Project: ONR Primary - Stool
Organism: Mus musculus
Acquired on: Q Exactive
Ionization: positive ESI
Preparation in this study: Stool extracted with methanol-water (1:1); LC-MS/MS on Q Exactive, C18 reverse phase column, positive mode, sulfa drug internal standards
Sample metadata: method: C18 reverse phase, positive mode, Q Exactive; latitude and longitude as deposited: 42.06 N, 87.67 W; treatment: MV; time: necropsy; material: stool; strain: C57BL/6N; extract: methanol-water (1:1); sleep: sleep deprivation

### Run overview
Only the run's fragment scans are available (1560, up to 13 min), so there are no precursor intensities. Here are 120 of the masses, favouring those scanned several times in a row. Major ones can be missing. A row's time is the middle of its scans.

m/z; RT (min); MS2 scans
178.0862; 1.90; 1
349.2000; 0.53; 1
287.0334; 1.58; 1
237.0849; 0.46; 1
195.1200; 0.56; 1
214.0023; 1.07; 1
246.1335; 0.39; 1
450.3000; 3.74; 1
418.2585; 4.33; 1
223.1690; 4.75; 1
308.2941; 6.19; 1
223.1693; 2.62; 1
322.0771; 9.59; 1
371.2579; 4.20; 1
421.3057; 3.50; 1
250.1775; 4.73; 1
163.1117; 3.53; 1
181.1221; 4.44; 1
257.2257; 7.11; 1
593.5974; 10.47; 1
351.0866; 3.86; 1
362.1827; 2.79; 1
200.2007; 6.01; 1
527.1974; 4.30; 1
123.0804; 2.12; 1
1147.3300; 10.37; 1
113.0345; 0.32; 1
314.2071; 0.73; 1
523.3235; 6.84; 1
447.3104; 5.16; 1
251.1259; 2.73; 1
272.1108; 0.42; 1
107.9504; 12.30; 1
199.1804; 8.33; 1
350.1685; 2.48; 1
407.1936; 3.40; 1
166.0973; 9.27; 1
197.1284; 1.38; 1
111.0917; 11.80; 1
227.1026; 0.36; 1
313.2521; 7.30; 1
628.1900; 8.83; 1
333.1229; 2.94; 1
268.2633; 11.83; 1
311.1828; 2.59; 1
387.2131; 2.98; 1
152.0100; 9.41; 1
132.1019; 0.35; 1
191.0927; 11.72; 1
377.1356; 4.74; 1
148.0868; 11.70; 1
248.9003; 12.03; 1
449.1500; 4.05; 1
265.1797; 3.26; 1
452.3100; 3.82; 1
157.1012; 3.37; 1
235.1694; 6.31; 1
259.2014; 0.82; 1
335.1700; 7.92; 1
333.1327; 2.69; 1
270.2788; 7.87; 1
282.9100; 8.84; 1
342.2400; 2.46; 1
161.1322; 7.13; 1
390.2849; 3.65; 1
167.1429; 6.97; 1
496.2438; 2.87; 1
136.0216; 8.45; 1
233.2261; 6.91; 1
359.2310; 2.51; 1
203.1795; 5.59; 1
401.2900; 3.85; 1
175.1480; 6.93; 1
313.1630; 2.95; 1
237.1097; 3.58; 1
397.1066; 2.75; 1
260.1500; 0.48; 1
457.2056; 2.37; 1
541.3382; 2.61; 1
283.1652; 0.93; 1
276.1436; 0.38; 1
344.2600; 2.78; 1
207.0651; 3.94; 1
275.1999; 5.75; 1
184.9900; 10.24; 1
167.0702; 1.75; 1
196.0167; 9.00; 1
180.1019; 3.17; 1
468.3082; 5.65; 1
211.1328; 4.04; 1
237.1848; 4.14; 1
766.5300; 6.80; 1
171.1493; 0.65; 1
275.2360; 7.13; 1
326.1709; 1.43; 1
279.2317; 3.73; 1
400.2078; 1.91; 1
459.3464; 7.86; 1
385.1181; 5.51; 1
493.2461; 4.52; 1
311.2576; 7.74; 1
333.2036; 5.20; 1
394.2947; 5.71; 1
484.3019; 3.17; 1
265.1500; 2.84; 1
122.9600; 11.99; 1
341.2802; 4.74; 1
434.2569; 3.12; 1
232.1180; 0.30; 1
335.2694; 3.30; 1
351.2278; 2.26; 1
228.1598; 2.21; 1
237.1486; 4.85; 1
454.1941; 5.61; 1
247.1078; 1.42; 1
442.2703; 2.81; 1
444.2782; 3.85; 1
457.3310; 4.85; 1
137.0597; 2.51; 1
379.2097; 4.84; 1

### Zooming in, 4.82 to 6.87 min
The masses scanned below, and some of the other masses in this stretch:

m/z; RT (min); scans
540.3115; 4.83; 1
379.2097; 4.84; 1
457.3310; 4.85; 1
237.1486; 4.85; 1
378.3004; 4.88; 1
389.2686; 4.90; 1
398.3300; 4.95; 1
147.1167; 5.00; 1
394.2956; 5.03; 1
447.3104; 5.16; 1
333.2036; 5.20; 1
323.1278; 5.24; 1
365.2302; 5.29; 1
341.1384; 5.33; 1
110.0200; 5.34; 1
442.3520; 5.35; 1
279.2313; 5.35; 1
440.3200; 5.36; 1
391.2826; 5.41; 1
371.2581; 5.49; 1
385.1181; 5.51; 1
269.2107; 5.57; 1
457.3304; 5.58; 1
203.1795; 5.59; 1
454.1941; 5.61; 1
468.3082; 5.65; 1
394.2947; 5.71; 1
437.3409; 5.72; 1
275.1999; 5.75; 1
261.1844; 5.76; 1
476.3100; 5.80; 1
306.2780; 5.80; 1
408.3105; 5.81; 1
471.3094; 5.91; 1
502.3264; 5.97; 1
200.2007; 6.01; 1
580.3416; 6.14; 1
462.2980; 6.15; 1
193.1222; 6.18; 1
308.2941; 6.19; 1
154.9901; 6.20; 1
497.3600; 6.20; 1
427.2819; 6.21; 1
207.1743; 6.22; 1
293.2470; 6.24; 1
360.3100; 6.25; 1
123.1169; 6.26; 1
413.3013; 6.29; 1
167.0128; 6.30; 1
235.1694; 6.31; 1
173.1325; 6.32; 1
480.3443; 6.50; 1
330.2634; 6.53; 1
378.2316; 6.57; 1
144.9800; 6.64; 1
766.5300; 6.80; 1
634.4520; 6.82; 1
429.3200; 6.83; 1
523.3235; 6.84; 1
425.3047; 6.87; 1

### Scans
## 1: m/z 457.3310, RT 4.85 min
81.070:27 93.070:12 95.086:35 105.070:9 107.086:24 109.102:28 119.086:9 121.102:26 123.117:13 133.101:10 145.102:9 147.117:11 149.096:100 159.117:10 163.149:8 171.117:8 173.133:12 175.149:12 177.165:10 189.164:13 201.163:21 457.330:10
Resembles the [M+H]+ spectrum of Methyl glycyrrhetinate (COC(=O)C1(C)CCC2(C)CCC3(C)C(=CC(=O)C4C5(C)CCC(O)C(C)(C)C5CCC43C)C2C1, m/z 485.3625); the precursor differs by -C2H4. Formula C29H44O4, [M+H]+. The scaffold is a hypothesis.
Fragment ions: 81.070 C6H9+ | 93.070 C7H9+ | 95.086 C7H11+ | 105.070 C8H9+ | 107.086 C8H11+ | 109.102 C8H13+ | 119.086 C9H11+ | 121.102 C9H13+ | 123.117 C9H15+ | 133.101 C10H13+ | 145.102 C11H13+ | 147.117 C11H15+ | 149.096 C10H13O+ | 159.117 C12H15+ | 171.117 C13H15+ | 173.133 C13H17+ | 175.149 C13H19+ | 177.165 C13H21+ | 189.164 C14H21+ | 457.330 C29H45O4+ (precursor)

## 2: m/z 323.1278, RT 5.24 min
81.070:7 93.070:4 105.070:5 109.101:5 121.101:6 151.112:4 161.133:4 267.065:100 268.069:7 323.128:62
The ion is C20H19O4+. Confidence 0.95.
Fragment ions: 81.070 C6H9+ | 93.070 C7H9+ | 105.070 C8H9+ | 109.101 C8H13+ | 121.101 C9H13+ | 267.065 C16H11O4+ (C4H8 lost) | 323.128 C20H19O4+ (precursor)

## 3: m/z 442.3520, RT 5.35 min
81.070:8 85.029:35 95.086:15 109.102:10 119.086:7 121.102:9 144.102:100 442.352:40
The ion is C25H48NO5+. Confidence 0.97.
Fragment ions: 81.070 C6H9+ | 85.029 C4H5O2+ | 95.086 C7H11+ | 109.102 C8H13+ | 119.086 C9H11+ | 121.102 C9H13+ | 144.102 C7H14NO2+ | 442.352 C25H48NO5+ (precursor)

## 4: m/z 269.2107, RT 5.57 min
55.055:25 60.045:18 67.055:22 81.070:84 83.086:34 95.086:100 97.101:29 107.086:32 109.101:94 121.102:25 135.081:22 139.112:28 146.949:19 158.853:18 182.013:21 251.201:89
The ion is C16H29O3+. Confidence 0.99.
Fragment ions: 55.055 C4H7+ | 67.055 C5H7+ | 81.070 C6H9+ | 83.086 C6H11+ | 95.086 C7H11+ | 97.101 C7H13+ | 107.086 C8H11+ | 109.101 C8H13+ | 121.102 C9H13+ | 135.081 C9H11O+ | 139.112 C9H15O+ | 251.201 C16H27O2+ (H2O lost)

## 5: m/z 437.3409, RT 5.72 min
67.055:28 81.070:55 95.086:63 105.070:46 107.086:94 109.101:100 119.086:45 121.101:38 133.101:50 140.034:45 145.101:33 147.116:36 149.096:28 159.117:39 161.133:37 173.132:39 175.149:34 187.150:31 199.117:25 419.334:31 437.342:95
The ion is C30H45O2+. Confidence 1.00.
Fragment ions: 67.055 C5H7+ | 81.070 C6H9+ | 95.086 C7H11+ | 105.070 C8H9+ | 107.086 C8H11+ | 109.101 C8H13+ | 119.086 C9H11+ | 121.101 C9H13+ | 133.101 C10H13+ | 145.101 C11H13+ | 147.116 C11H15+ | 149.096 C10H13O+ | 159.117 C12H15+ | 161.133 C12H17+ | 173.132 C13H17+ | 175.149 C13H19+ | 437.342 C30H45O2+ (precursor)

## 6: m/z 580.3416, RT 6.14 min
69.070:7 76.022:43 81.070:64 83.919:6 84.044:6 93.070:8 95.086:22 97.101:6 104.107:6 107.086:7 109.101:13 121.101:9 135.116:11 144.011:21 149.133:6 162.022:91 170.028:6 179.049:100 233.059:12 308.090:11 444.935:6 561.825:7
Likely formula C30H49N3O6S ([M+H]+, ion C30H50N3O6S+). Confidence 0.87.
Fragment ions: 69.070 C5H9+ | 76.022 C2H6NS+ | 81.070 C6H9+ | 84.044 C4H6NO+ | 93.070 C7H9+ | 95.086 C7H11+ | 97.101 C7H13+ | 104.107 C5H14NO+ | 107.086 C8H11+ | 109.101 C8H13+ | 121.101 C9H13+ | 135.116 C10H15+ | 144.011 C5H6NO2S+ | 149.133 C11H17+ | 162.022 C5H8NO3S+ | 170.028 C7H8NO2S+ | 308.090 C10H18N3O6S+
Candidates for C30H49N3O6S [M+H]+, with the chance of each: CC(C)=CCCC(C)=CCCC(C)=CCCC(C)=CCSCC(NC(=O)CCC(N)C(=O)O)C(=O)NCC(=O)O: 0.47 | CC(C)=CCCC(C)=CCCC(C)=CCCC(C)=CCNC(CCC(=O)NC(CS)C(=O)NCC(=O)O)C(=O)O: 0.14 | not listed: 0.39

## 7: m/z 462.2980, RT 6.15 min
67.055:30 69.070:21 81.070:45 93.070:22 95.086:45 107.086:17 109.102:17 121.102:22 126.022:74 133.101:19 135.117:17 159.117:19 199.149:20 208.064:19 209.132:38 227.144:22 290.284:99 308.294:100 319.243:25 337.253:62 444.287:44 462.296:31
Best ion formula, uncertain: C23H45NO6P+. Another ion of the same compound would help confirm this. Confidence 0.84.
Fragment ions: 67.055 C5H7+ | 69.070 C5H9+ | 81.070 C6H9+ | 93.070 C7H9+ | 95.086 C7H11+ | 107.086 C8H11+ | 109.102 C8H13+ | 121.102 C9H13+ | 133.101 C10H13+ | 135.117 C10H15+ | 159.117 C12H15+ | 199.149 C15H19+ | 209.132 C16H17+ | 227.144 C16H19O+ | 290.284 C20H36N+ | 308.294 C20H38NO+ | 444.287 C23H43NO5P+ (H2O lost) | 462.296 C23H45NO6P+ (precursor)

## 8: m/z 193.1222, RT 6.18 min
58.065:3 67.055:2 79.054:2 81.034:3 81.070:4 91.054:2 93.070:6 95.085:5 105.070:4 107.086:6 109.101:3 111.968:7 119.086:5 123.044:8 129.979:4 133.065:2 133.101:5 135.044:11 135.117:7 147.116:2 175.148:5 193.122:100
Likely formula C12H16O2 ([M+H]+, ion C12H17O2+). Confidence 0.87.
Fragment ions: 67.055 C5H7+ | 79.054 C6H7+ | 81.034 C5H5O+ | 81.070 C6H9+ | 91.054 C7H7+ | 93.070 C7H9+ | 95.085 C7H11+ (C5H6O2 lost) | 105.070 C8H9+ (C4H8O2 lost) | 107.086 C8H11+ (C4H6O2 lost) | 109.101 C8H13+ (C4H4O2 lost) | 119.086 C9H11+ (C3H6O2 lost) | 123.044 C7H7O2+ (C5H10 lost) | 133.065 C9H9O+ (C3H8O lost) | 133.101 C10H13+ (C2H4O2 lost) | 135.044 C8H7O2+ (C4H10 lost) | 135.117 C10H15+ (C2H2O2 lost) | 147.116 C11H15+ (CH2O2 lost) | 193.122 C12H17O2+ (precursor)

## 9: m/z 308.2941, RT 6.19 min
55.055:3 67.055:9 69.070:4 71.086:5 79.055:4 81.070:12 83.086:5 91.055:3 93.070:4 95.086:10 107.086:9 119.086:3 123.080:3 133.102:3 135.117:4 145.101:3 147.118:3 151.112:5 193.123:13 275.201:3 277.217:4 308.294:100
The ion is C20H38NO+. A better scan would help confirm this. Confidence 0.93.
Fragment ions: 55.055 C4H7+ | 67.055 C5H7+ | 69.070 C5H9+ | 71.086 C5H11+ | 79.055 C6H7+ | 81.070 C6H9+ | 83.086 C6H11+ | 91.055 C7H7+ | 93.070 C7H9+ | 95.086 C7H11+ | 107.086 C8H11+ | 119.086 C9H11+ | 123.080 C8H11O+ | 133.102 C10H13+ | 135.117 C10H15+ | 145.101 C11H13+ | 147.118 C11H15+ | 151.112 C10H15O+ | 308.294 C20H38NO+ (precursor)

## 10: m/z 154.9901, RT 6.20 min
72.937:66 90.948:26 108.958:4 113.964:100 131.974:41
Reads as inorganic or metal-containing ion. Confidence 0.80.

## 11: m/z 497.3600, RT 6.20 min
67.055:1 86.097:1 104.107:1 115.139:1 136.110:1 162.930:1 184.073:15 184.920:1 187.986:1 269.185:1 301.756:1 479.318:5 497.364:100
By mass alone: 104.107 C5H14NO+, 86.097 C5H12N+, 67.055 C5H7+.

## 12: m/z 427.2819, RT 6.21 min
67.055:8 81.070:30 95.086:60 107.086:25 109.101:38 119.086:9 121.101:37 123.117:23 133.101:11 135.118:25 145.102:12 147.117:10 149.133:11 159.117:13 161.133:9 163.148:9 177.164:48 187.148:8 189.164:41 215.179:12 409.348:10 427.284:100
Best ion formula, uncertain: C25H40NaO4+. Confidence 0.50.
Fragment ions: 67.055 C5H7+ | 81.070 C6H9+ | 95.086 C7H11+ | 107.086 C8H11+ | 109.101 C8H13+ | 119.086 C9H11+ | 121.101 C9H13+ | 123.117 C9H15+ | 133.101 C10H13+ | 135.118 C10H15+ | 145.102 C11H13+ | 147.117 C11H15+ | 149.133 C11H17+ | 159.117 C12H15+ | 161.133 C12H17+ | 163.148 C12H19+ | 177.164 C13H21+ | 187.148 C14H19+ | 189.164 C14H21+ | 215.179 C16H23+ | 427.284 C25H40NaO4+ (precursor)

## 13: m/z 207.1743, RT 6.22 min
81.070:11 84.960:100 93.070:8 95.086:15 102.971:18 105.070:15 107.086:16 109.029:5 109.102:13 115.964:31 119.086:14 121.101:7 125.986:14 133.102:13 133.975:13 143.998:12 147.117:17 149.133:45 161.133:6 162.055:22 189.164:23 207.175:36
The ion is C14H23O+.

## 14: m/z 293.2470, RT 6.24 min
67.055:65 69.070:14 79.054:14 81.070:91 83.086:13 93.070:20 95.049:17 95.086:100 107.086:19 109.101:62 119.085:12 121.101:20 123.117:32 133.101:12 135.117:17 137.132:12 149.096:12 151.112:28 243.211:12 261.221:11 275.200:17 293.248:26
Tentatively the lipid FA 18:3 methyl ester (C19H32O2, [M+H]+). Confidence 0.84.
Fragment ions: 67.055 C5H7+ | 69.070 C5H9+ | 79.054 C6H7+ | 81.070 C6H9+ | 83.086 C6H11+ | 93.070 C7H9+ | 95.049 C6H7O+ | 95.086 C7H11+ | 107.086 C8H11+ | 109.101 C8H13+ | 119.085 C9H11+ | 121.101 C9H13+ | 123.117 C9H15+ | 133.101 C10H13+ | 135.117 C10H15+ | 137.132 C10H17+ | 149.096 C10H13O+ | 151.112 C10H15O+ | 243.211 C18H27+ | 261.221 C18H29O+ (CH4O lost) | 293.248 C19H33O2+ (precursor)

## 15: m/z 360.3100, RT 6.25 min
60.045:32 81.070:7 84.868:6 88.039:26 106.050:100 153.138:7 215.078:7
Probably Cer 20:0;O3, C20H41NO4, as [M+H]+. A better scan would help confirm this. Confidence 0.72.
Fragment ions: 60.045 C2H6NO+ | 81.070 C6H9+ | 88.039 C3H6NO2+ | 106.050 C3H8NO3+

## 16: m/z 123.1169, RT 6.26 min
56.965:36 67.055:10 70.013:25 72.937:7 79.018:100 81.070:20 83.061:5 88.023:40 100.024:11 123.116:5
Best ion formula, uncertain: C9H15+. Some main peaks are unassigned, so the spectrum may be mixed.

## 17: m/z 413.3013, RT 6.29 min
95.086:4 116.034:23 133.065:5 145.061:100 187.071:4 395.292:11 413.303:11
Likely formula C22H40N2O5 ([M+H]+, ion C22H41N2O5+). Confidence 0.72. Likely class: Carboxylic acids and derivatives. A better scan would help confirm this.
Fragment ions: 95.086 C7H11+ | 116.034 C4H6NO3+ | 133.065 C9H9O+ | 145.061 C5H9N2O3+ | 187.071 C7H11N2O4+ | 395.292 C22H39N2O4+ (H2O lost) | 413.303 C22H41N2O5+ (precursor)

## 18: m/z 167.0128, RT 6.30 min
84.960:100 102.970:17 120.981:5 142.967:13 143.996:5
Reads as inorganic or metal-containing ion. Confidence 0.80.

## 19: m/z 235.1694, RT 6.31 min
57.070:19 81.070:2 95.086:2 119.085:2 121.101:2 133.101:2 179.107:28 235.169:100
Likely 3,5-Ditert-butyl-4-hydroxybenzaldehyde, CC(C)(C)c1cc(C=O)cc(C(C)(C)C)c1O (C15H22O2, [M+H]+). Confidence 0.87.
Fragment ions: 57.070 C4H9+ (*C(C)(C)C) | 81.070 C6H9+ | 95.086 C7H11+ | 119.085 C9H11+ | 121.101 C9H13+ | 133.101 C10H13+ | 179.107 C11H15O2+ (*c1cc(C=O)cc(C(C)(C)C)c1O) | 235.169 C15H23O2+ (precursor)
Candidates for C15H22O2 [M+H]+, with the chance of each: 3,5-Ditert-butyl-4-hydroxybenzaldehyde, CC(C)(C)c1cc(C=O)cc(C(C)(C)C)c1O: 0.87 | 3,5-Di-tert-butylsalicylaldehyde, CC(C)(C)c1cc(C=O)c(O)c(C(C)(C)C)c1: 0.06 | not listed: 0.07

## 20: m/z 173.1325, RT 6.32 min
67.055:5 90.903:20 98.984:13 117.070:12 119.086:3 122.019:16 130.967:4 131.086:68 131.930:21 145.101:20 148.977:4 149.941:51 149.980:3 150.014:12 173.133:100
The ion is C13H17+.

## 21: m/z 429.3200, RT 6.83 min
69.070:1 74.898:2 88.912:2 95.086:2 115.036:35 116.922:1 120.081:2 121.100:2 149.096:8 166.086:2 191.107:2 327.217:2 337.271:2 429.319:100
Likely formula C22H46O6 ([M+Na]+, ion C22H46NaO6+). Confidence 0.93.
Fragment ions: 69.070 C5H9+ | 95.086 C7H11+ | 115.036 C3H8NaO3+ | 121.100 C9H13+ | 149.096 C10H13O+ | 337.271 C19H38NaO3+ (C3H8O3 lost) | 429.319 C22H46NaO6+ (precursor)

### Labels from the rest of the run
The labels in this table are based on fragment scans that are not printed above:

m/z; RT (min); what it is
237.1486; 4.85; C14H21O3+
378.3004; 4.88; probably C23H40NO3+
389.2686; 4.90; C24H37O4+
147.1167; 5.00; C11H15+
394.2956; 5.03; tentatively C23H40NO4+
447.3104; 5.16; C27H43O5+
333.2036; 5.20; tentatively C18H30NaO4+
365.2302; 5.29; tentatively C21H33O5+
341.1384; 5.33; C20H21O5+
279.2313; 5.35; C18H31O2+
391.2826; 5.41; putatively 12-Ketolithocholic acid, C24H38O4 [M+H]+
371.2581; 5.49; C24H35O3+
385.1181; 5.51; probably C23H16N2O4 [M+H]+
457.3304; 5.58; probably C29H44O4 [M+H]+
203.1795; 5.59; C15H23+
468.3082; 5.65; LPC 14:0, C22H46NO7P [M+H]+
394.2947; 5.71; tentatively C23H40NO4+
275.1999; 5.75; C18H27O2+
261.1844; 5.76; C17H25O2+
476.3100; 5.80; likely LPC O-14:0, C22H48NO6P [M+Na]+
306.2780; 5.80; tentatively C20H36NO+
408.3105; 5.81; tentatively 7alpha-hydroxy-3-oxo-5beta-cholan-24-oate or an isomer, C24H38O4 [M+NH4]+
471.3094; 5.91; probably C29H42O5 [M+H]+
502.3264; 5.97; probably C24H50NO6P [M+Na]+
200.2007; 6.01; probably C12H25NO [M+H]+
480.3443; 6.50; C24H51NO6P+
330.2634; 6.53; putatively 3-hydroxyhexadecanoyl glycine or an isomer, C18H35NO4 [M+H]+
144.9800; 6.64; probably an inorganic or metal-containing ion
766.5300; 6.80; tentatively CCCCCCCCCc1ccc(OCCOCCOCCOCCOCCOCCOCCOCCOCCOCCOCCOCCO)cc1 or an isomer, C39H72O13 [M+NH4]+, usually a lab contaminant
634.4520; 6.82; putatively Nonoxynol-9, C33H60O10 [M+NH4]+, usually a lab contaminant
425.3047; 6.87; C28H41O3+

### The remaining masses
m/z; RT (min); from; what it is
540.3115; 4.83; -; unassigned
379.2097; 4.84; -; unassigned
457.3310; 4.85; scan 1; probably C29H44O4 [M+H]+
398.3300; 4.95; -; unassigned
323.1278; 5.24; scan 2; C20H19O4+
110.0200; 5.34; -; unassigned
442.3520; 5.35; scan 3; C25H48NO5+
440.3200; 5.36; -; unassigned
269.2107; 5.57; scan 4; C16H29O3+
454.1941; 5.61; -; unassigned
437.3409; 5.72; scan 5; C30H45O2+
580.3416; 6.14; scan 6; probably C30H49N3O6S [M+H]+
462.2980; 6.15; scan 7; tentatively C23H45NO6P+
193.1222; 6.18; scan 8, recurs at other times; probably C12H16O2 [M+H]+ (perhaps background, or a peak's tail)
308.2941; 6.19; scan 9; probably C20H38NO+
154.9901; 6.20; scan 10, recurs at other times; probably an inorganic or metal-containing ion (perhaps background, or a peak's tail)
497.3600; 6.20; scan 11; unassigned
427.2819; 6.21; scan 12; tentatively C25H40NaO4+
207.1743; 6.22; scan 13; probably C14H23O+
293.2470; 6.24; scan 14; tentatively FA 18:3 methyl ester, C19H32O2 [M+H]+
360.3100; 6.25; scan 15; likely Cer 20:0;O3, C20H41NO4 [M+H]+
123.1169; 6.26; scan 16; tentatively C9H15+ (the spectrum may be mixed)
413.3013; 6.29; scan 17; probably C22H40N2O5 [M+H]+
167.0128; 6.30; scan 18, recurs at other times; probably an inorganic or metal-containing ion (perhaps background, or a peak's tail)
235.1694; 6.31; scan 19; likely 3,5-Ditert-butyl-4-hydroxybenzaldehyde, C15H22O2 [M+H]+, usually a lab contaminant
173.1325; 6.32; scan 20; probably C13H17+
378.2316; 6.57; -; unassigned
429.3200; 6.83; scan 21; probably C22H46O6 [M+Na]+
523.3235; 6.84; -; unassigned